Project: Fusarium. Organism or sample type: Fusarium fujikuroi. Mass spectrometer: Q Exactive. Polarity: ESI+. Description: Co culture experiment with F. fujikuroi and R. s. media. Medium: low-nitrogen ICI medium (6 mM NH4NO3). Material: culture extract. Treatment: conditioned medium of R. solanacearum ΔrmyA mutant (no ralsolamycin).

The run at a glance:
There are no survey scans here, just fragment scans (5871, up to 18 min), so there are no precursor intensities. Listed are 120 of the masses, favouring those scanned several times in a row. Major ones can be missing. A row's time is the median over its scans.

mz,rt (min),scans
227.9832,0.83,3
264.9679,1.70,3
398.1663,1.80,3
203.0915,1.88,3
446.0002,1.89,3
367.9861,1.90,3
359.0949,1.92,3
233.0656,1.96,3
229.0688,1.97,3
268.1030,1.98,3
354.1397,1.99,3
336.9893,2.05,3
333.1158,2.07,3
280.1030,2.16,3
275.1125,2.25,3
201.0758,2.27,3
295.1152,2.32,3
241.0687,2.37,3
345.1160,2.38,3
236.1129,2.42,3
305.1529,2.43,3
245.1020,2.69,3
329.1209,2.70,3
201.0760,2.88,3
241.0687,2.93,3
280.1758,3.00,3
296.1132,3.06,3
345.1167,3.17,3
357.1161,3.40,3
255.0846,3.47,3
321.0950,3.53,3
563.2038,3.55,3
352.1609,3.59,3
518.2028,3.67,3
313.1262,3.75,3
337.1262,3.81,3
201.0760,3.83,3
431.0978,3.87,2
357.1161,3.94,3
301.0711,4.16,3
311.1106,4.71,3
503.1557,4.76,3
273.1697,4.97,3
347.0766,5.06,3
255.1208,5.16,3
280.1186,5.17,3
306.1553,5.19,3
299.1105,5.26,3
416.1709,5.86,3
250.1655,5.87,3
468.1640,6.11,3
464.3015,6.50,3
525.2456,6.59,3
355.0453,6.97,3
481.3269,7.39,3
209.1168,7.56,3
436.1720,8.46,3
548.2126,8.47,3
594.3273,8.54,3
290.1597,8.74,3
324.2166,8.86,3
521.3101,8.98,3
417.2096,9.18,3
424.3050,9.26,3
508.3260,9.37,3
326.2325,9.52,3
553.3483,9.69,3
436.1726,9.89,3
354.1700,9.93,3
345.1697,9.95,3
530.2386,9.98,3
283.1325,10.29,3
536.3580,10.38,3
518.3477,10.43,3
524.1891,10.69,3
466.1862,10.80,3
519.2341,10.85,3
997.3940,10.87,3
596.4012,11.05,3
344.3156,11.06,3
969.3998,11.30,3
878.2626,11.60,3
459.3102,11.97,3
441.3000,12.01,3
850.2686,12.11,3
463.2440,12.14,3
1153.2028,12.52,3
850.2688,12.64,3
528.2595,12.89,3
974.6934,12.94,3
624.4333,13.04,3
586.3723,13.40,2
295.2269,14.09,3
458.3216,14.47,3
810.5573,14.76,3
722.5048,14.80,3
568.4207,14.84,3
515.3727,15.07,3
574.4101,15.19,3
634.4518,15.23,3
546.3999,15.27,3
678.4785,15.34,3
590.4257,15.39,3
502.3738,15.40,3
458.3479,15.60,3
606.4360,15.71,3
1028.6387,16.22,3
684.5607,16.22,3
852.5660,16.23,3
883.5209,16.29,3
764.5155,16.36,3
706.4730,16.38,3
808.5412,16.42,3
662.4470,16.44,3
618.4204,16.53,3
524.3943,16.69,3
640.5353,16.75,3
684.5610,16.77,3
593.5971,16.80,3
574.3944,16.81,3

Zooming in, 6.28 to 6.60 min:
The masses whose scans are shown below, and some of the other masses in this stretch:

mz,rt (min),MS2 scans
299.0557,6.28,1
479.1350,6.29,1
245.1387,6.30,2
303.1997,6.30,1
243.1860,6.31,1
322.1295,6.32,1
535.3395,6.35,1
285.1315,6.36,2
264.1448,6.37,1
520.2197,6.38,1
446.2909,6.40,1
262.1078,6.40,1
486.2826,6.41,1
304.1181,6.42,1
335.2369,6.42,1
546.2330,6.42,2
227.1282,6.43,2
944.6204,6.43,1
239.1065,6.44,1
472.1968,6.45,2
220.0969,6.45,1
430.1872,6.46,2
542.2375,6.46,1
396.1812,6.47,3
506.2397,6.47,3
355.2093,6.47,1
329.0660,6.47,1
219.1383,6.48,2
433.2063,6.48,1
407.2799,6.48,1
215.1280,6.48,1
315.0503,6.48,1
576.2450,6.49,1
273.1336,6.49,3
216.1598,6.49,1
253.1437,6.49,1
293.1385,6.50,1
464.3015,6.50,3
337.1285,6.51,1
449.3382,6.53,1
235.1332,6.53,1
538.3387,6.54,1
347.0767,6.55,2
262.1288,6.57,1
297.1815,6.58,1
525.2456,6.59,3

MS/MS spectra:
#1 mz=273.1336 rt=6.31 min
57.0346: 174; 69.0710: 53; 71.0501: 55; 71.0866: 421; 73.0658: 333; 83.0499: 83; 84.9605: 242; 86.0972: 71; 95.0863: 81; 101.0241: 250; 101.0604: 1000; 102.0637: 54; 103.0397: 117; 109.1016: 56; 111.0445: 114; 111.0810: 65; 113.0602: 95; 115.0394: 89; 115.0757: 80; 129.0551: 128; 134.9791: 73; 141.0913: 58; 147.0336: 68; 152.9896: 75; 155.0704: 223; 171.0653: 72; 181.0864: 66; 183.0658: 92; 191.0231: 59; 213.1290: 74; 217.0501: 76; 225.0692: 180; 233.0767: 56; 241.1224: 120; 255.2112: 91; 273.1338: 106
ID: The ion is C13H21O6+. Confidence 0.98.
Peak assignments:
- 57.0346 C3H5O+
- 69.0710 C5H9+
- 71.0501 C4H7O+
- 71.0866 C5H11+
- 73.0658 C4H9O+
- 83.0499 C5H7O+
- 95.0863 C7H11+
- 101.0241 C4H5O3+
- 101.0604 C5H9O2+
- 103.0397 C4H7O3+
- 109.1016 C8H13+
- 111.0445 C6H7O2+
- 111.0810 C7H11O+
- 113.0602 C6H9O2+
- 115.0394 C5H7O3+
- 115.0757 C6H11O2+
- 129.0551 C6H9O3+
- 141.0913 C8H13O2+
- 155.0704 C8H11O3+
- 171.0653 C8H11O4+
- 181.0864 C10H13O3+ loss of C3H8O3
- 183.0658 C9H11O4+ loss of C4H10O2
- 273.1338 precursor

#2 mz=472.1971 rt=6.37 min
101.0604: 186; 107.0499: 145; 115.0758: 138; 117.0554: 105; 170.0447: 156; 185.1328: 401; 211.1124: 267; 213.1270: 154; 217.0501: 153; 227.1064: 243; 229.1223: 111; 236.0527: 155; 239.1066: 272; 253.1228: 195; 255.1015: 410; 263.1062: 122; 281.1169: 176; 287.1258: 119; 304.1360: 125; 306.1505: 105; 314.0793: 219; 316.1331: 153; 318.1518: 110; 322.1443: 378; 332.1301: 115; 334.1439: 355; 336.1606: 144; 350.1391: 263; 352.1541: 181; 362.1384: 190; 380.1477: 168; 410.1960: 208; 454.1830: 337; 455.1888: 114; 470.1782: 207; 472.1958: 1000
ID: Best ion formula, uncertain: C25H30NO8+. Confidence 0.60.
Peak assignments:
- 101.0604 C5H9O2+
- 107.0499 C7H7O+
- 115.0758 C6H11O2+
- 117.0554 C5H9O3+
- 170.0447 C7H8NO4+
- 185.1328 C14H17+
- 211.1124 C15H15O+
- 217.0501 C12H9O4+
- 229.1223 C15H17O2+
- 239.1066 C16H15O2+
- 253.1228 C17H17O2+
- 255.1015 C16H15O3+
- 306.1505 C20H20NO2+
- 314.0793 C17H14O6+•
- 316.1331 C18H20O5+•
- 322.1443 C20H20NO3+
- 334.1439 C21H20NO3+
- 336.1606 C21H22NO3+
- 350.1391 C21H20NO4+
- 352.1541 C21H22NO4+
- 362.1384 C22H20NO4+
- 380.1477 C19H24O8+•
- 410.1960 C24H28NO5+ loss of CH2O3
- 472.1958 precursor

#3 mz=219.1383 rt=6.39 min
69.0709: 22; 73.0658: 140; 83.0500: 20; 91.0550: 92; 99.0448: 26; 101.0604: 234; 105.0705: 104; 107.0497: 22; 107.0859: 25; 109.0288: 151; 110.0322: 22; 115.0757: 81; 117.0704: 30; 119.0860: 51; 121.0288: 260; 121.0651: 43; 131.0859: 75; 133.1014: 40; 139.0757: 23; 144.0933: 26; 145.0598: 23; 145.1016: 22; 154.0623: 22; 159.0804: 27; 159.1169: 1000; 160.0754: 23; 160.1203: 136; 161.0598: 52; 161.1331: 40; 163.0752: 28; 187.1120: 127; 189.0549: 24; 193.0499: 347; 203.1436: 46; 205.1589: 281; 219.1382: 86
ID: The ion is C14H19O2+. Confidence 1.00.
Peak assignments:
- 73.0658 C4H9O+
- 91.0550 C7H7+
- 101.0604 C5H9O2+
- 105.0705 C8H9+
- 109.0288 C6H5O2+
- 115.0757 C6H11O2+
- 119.0860 C9H11+
- 121.0288 C7H5O2+ loss of C7H14
- 121.0651 C8H9O+ loss of C6H10O
- 131.0859 C10H11+ loss of C4H8O2
- 133.1014 C10H13+ loss of C4H6O2
- 159.1169 C12H15+ loss of C2H4O2
- 161.0598 C10H9O2+ loss of C4H10
- 161.1331 C12H17+ loss of C2H2O2
- 187.1120 C13H15O+ loss of CH4O
- 219.1382 precursor

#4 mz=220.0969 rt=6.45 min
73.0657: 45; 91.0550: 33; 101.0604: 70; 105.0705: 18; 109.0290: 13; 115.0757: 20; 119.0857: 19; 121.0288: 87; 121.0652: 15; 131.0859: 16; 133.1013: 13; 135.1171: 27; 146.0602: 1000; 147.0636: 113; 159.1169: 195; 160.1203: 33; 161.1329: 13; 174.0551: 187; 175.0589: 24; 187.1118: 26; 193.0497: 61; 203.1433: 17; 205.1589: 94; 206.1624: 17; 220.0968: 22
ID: Best ion formula, uncertain: C12H14NO3+. Confidence 0.75.
Peak assignments:
- 73.0657 C4H9O+
- 101.0604 C5H9O2+
- 121.0288 C7H5O2+ loss of C5H9NO
- 146.0602 C9H8NO+ loss of C3H6O2
- 174.0551 C10H8NO2+ loss of C2H6O
- 220.0968 precursor

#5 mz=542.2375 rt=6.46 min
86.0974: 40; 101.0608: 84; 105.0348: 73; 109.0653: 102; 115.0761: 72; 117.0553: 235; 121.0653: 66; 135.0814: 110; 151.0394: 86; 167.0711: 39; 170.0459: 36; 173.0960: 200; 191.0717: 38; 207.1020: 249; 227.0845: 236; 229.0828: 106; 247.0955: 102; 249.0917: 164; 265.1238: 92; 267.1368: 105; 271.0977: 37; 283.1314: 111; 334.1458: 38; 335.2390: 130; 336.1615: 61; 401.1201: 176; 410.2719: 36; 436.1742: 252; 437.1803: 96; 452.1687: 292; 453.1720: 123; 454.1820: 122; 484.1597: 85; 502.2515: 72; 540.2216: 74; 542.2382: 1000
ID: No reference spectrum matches. No confident formula. Small ions: 135.0814 C9H11O+, 121.0653 C8H9O+, 117.0553 C5H9O3+, 115.0761 C6H11O2+, 109.0653 C7H9O+, 101.0608 C5H9O2+, 86.0974 C5H12N+.

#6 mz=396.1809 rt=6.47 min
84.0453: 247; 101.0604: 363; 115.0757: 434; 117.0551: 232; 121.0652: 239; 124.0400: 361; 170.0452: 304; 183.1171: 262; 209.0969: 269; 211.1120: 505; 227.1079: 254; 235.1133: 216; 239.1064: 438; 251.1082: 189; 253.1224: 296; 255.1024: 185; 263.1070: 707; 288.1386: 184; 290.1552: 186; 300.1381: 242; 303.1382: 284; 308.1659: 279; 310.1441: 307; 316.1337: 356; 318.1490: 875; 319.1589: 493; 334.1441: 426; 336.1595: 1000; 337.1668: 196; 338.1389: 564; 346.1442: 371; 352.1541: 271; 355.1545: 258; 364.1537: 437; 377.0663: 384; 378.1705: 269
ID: C23H26NO5+; most likely C23H25NO5 as [M+H]+. No structure assigned. Confidence 0.76.
Peak assignments:
- 84.0453 C4H6NO+
- 101.0604 C5H9O2+
- 115.0757 C6H11O2+
- 117.0551 C5H9O3+
- 121.0652 C8H9O+
- 124.0400 C6H6NO2+
- 170.0452 C7H8NO4+
- 183.1171 C14H15+
- 209.0969 C15H13O+
- 211.1120 C15H15O+
- 227.1079 C15H15O2+
- 235.1133 C17H15O+
- 251.1082 C17H15O2+
- 253.1224 C17H17O2+
- 255.1024 C16H15O3+
- 263.1070 C18H15O2+
- 288.1386 C20H18NO+
- 290.1552 C20H20NO+
- 300.1381 C21H18NO+
- 303.1382 C21H19O2+ loss of C2H7NO3
- 308.1659 C20H22NO2+ loss of C3H4O3
- 310.1441 C19H20NO3+ loss of C4H6O2
- 316.1337 C21H18NO2+
- 318.1490 C21H20NO2+ loss of C2H6O3
- 319.1589 C21H21NO2+•
- 334.1441 C21H20NO3+ loss of C2H6O2
- 336.1595 C21H22NO3+ loss of C2H4O2
- 338.1389 C20H20NO4+ loss of C3H6O
- 346.1442 C22H20NO3+
- 352.1541 C21H22NO4+ loss of C2H4O
- 355.1545 C21H23O5+ loss of C2H3N
- 378.1705 C23H24NO4+ loss of H2O

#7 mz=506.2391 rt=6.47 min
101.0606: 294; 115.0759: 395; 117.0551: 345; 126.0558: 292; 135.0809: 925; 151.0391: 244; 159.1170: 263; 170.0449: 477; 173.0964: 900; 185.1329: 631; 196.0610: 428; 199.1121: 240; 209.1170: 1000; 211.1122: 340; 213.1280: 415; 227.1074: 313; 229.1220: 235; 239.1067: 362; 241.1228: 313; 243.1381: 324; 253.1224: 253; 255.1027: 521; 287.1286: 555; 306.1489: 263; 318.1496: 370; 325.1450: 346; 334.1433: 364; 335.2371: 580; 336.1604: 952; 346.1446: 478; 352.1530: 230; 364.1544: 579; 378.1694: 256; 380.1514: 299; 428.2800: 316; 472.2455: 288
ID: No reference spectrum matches. No confident formula. Small ions: 159.1170 C12H15+, 135.0809 C9H11O+, 126.0558 C6H8NO2+, 117.0551 C5H9O3+, 115.0759 C6H11O2+, 101.0606 C5H9O2+.

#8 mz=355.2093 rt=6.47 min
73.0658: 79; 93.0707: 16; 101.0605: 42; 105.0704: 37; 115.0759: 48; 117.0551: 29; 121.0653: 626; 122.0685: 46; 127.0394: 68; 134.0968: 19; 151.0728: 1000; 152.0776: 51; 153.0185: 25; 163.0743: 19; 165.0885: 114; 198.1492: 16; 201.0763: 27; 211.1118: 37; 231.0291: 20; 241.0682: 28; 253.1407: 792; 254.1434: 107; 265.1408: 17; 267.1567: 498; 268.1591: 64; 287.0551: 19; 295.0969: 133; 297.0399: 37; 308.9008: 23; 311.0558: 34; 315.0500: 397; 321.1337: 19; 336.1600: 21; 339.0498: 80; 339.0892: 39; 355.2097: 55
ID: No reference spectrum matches. No confident formula. Small ions: 127.0394 C6H7O3+, 121.0653 C8H9O+, 73.0658 C4H9O+.

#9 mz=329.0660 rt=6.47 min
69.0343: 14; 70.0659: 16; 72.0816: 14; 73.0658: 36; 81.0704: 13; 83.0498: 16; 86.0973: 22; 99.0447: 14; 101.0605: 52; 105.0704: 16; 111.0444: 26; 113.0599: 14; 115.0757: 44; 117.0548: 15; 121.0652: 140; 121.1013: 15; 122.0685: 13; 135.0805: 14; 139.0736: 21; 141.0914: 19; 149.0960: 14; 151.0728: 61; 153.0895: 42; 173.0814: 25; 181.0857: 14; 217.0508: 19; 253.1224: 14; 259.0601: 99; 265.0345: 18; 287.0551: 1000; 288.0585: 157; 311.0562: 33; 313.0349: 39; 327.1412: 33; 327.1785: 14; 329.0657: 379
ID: Best formula C17H12O7 as [M+H]+; not identified further.
Peak assignments:
- 259.0601 C14H11O5+ loss of C3H2O2
- 287.0551 C15H11O6+ loss of C2H2O
- 329.0657 precursor

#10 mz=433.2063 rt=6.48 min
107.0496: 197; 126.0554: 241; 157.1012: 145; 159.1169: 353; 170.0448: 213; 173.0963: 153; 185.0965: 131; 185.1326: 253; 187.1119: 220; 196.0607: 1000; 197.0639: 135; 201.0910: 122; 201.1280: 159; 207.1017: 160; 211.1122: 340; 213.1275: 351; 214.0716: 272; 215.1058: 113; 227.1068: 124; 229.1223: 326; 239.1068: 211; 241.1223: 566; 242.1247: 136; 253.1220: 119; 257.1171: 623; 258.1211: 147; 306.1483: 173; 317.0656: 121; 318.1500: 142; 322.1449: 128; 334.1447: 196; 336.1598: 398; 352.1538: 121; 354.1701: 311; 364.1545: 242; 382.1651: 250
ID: Reads as calcium adduct ion (CaC14H37N2O10+). Confidence 0.54.

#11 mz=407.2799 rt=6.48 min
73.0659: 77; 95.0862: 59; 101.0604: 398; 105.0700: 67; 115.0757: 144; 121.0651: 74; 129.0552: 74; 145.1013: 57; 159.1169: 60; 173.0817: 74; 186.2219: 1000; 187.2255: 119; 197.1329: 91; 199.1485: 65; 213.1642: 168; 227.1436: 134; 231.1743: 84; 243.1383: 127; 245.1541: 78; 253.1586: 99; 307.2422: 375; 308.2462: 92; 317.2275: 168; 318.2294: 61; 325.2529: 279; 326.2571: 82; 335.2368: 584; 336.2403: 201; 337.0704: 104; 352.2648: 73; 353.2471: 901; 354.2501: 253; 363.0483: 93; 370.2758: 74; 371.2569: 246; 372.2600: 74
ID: The ion is C24H39O5+.

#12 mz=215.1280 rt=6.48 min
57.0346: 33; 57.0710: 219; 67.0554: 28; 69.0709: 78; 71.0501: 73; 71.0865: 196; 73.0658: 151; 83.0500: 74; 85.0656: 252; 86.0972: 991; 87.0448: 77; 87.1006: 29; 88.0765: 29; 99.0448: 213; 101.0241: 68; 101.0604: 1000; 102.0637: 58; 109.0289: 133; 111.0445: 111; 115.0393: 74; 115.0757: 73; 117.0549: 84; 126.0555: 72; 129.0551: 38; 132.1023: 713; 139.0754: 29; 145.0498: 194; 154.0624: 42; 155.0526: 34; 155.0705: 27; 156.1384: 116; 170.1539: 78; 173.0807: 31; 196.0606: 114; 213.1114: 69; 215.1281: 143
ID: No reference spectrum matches. No confident formula. Small ions: 117.0549 C5H9O3+, 115.0757 C6H11O2+, 115.0393 C5H7O3+, 111.0445 C6H7O2+, 101.0604 C5H9O2+, 101.0241 C4H5O3+, 99.0448 C5H7O2+, 87.0448 C4H7O2+, 86.0972 C5H12N+, 85.0656 C5H9O+, 83.0500 C5H7O+, 73.0658 C4H9O+, 71.0865 C5H11+, 71.0501 C4H7O+.

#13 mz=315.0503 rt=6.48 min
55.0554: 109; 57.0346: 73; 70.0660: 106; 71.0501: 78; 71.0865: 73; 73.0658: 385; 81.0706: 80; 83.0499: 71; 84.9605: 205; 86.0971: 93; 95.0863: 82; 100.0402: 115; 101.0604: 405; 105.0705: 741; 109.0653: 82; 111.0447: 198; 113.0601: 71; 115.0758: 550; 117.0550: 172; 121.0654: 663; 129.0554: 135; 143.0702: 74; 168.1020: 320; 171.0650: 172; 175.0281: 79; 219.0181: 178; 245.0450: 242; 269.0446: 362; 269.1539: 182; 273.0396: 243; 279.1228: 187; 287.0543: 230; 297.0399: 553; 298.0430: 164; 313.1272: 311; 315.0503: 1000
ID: Formula only (level 4): ion C16H11O7+; adduct uncertain.
Peak assignments:
- 245.0450 C13H9O5+ loss of C3H2O2
- 269.0446 C15H9O5+ loss of CH2O2
- 273.0396 C14H9O6+ loss of C2H2O
- 297.0399 C16H9O6+ loss of H2O
- 315.0503 precursor

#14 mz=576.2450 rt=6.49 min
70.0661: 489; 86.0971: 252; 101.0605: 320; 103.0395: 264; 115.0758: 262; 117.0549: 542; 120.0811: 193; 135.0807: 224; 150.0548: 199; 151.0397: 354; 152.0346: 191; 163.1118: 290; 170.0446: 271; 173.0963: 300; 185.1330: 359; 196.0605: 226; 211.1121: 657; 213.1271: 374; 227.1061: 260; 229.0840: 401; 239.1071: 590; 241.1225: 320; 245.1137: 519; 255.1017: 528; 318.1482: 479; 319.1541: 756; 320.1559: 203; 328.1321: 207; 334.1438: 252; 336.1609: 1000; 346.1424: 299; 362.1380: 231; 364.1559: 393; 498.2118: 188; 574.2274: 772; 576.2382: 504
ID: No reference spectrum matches. No confident formula. Small ions: 120.0811 C8H10N+, 117.0549 C5H9O3+, 115.0758 C6H11O2+, 103.0395 C4H7O3+, 101.0605 C5H9O2+, 86.0971 C5H12N+, 70.0661 C4H8N+.

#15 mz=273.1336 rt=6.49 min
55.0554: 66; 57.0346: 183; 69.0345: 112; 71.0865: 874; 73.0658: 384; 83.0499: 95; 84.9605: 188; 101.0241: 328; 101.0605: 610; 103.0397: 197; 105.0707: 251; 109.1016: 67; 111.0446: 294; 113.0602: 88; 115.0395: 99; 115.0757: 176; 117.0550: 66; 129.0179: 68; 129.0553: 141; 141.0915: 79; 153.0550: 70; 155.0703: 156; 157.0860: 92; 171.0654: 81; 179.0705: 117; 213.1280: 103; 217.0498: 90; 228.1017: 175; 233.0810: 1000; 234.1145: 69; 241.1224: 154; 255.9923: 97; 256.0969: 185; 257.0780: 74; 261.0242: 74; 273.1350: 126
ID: The ion is C13H21O6+. This scan alone may not settle the call. Confidence 0.95.
Peak assignments:
- 55.0554 C4H7+
- 57.0346 C3H5O+
- 69.0345 C4H5O+
- 71.0865 C5H11+
- 73.0658 C4H9O+
- 83.0499 C5H7O+
- 101.0241 C4H5O3+
- 101.0605 C5H9O2+
- 103.0397 C4H7O3+
- 105.0707 C8H9+
- 109.1016 C8H13+
- 111.0446 C6H7O2+
- 113.0602 C6H9O2+
- 115.0395 C5H7O3+
- 115.0757 C6H11O2+
- 117.0550 C5H9O3+
- 129.0179 C5H5O4+
- 129.0553 C6H9O3+
- 141.0915 C8H13O2+
- 153.0550 C8H9O3+
- 155.0703 C8H11O3+
- 157.0860 C8H13O3+
- 171.0654 C8H11O4+
- 179.0705 C10H11O3+
- 273.1350 precursor

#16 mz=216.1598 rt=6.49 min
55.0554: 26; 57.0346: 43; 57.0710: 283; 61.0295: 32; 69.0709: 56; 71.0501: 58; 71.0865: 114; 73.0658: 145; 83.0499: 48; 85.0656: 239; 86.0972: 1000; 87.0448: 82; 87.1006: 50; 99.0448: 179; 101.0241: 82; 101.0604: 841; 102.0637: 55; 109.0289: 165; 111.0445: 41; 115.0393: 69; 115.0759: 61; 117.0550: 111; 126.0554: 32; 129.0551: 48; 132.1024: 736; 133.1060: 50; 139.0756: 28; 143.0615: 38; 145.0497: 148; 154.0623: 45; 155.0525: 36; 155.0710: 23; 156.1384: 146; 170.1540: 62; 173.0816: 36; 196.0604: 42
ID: C11H22NO3+; most likely C11H21NO3 as [M+H]+. No structure assigned. This scan alone may not settle the call. Confidence 0.79.
Peak assignments:
- 57.0346 C3H5O+
- 57.0710 C4H9+
- 69.0709 C5H9+
- 71.0501 C4H7O+
- 71.0865 C5H11+
- 73.0658 C4H9O+
- 83.0499 C5H7O+
- 85.0656 C5H9O+
- 86.0972 C5H12N+
- 87.0448 C4H7O2+
- 99.0448 C5H7O2+
- 101.0241 C4H5O3+
- 101.0604 C5H9O2+
- 109.0289 C6H5O2+
- 111.0445 C6H7O2+
- 115.0393 C5H7O3+
- 115.0759 C6H11O2+
- 117.0550 C5H9O3+ loss of C6H13N
- 129.0551 C6H9O3+ loss of C5H13N
- 132.1024 C6H14NO2+ loss of C5H8O
- 156.1384 C9H18NO+ loss of C2H4O2
- 170.1540 C10H20NO+ loss of CH2O2

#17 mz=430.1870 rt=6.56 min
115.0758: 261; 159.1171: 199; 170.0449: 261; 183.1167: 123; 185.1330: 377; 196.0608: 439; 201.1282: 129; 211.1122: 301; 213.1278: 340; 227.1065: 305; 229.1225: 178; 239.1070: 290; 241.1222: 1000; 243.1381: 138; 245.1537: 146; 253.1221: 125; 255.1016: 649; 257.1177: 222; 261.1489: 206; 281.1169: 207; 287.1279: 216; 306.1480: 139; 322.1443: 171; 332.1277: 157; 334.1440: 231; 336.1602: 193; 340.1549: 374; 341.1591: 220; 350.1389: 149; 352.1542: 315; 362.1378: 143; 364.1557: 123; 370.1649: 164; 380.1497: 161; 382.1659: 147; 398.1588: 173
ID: Reads as calcium adduct ion (CaC17H32N3O7+). Confidence 0.63.

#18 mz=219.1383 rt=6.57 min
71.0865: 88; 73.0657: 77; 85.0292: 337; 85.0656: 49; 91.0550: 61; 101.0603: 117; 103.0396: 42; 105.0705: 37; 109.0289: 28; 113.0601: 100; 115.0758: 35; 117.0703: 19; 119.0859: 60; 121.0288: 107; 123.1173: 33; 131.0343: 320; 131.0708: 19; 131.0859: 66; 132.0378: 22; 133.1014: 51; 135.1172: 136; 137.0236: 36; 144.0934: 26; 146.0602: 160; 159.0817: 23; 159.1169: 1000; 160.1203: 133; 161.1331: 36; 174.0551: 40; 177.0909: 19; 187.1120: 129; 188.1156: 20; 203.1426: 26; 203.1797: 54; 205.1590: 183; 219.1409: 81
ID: The ion is C14H19O2+. Confidence 1.00.
Peak assignments:
- 71.0865 C5H11+
- 73.0657 C4H9O+
- 85.0292 C4H5O2+
- 85.0656 C5H9O+
- 91.0550 C7H7+
- 101.0603 C5H9O2+
- 113.0601 C6H9O2+
- 119.0859 C9H11+
- 121.0288 C7H5O2+ loss of C7H14
- 131.0859 C10H11+ loss of C4H8O2
- 133.1014 C10H13+ loss of C4H6O2
- 135.1172 C10H15+ loss of C4H4O2
- 159.1169 C12H15+ loss of C2H4O2
- 187.1120 C13H15O+ loss of CH4O
- 219.1409 precursor

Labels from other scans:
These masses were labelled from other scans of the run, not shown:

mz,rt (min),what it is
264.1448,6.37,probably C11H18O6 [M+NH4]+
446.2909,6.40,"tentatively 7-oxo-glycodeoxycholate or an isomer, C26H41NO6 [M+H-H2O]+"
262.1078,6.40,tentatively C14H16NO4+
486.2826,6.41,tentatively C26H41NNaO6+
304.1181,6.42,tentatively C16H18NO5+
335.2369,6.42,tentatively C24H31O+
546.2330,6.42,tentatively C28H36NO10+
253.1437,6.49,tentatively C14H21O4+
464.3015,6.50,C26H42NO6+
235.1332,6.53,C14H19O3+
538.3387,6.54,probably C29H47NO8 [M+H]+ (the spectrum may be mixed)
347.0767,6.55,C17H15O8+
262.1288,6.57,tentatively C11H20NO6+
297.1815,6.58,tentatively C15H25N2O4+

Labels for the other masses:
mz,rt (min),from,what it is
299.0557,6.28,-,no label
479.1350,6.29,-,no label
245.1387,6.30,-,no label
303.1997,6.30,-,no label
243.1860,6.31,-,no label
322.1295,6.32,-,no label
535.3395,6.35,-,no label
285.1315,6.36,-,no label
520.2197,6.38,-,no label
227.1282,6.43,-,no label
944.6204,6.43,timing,probably [2M+NH4]+ of the molecule that gives 446.2909 (tentatively 7-oxo-glycodeoxycholate or an isomer)
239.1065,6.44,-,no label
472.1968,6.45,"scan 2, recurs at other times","tentatively C25H30NO8+ (perhaps background, or a peak's tail)"
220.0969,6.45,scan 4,tentatively C12H14NO3+
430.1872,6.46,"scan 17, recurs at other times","probably a calcium adduct ion (perhaps background, or a peak's tail)"
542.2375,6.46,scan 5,no label
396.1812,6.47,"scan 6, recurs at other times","probably C23H25NO5 [M+H]+ (perhaps background, or a peak's tail)"
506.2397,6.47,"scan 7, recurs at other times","no label (perhaps background, or a peak's tail)"
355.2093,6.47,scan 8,no label
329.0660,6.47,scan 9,probably C17H12O7 [M+H]+
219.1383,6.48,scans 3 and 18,C14H19O2+
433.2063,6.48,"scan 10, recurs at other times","probably a calcium adduct ion (perhaps background, or a peak's tail)"
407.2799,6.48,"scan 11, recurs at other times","probably C24H39O5+ (perhaps background, or a peak's tail)"
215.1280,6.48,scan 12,no label
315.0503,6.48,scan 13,C16H11O7+
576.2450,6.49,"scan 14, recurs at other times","no label (perhaps background, or a peak's tail)"
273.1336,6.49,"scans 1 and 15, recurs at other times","C13H21O6+ (perhaps background, or a peak's tail)"
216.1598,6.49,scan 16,probably C11H21NO3 [M+H]+
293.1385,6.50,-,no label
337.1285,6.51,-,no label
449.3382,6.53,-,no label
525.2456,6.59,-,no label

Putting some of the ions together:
- At 6.40 min, 2 masses probably come from one molecule, tentatively 7-oxo-glycodeoxycholate or an isomer (C26H41NO6): 446.2909 [M+H-H2O]+ and 944.6204 [2M+NH4]+.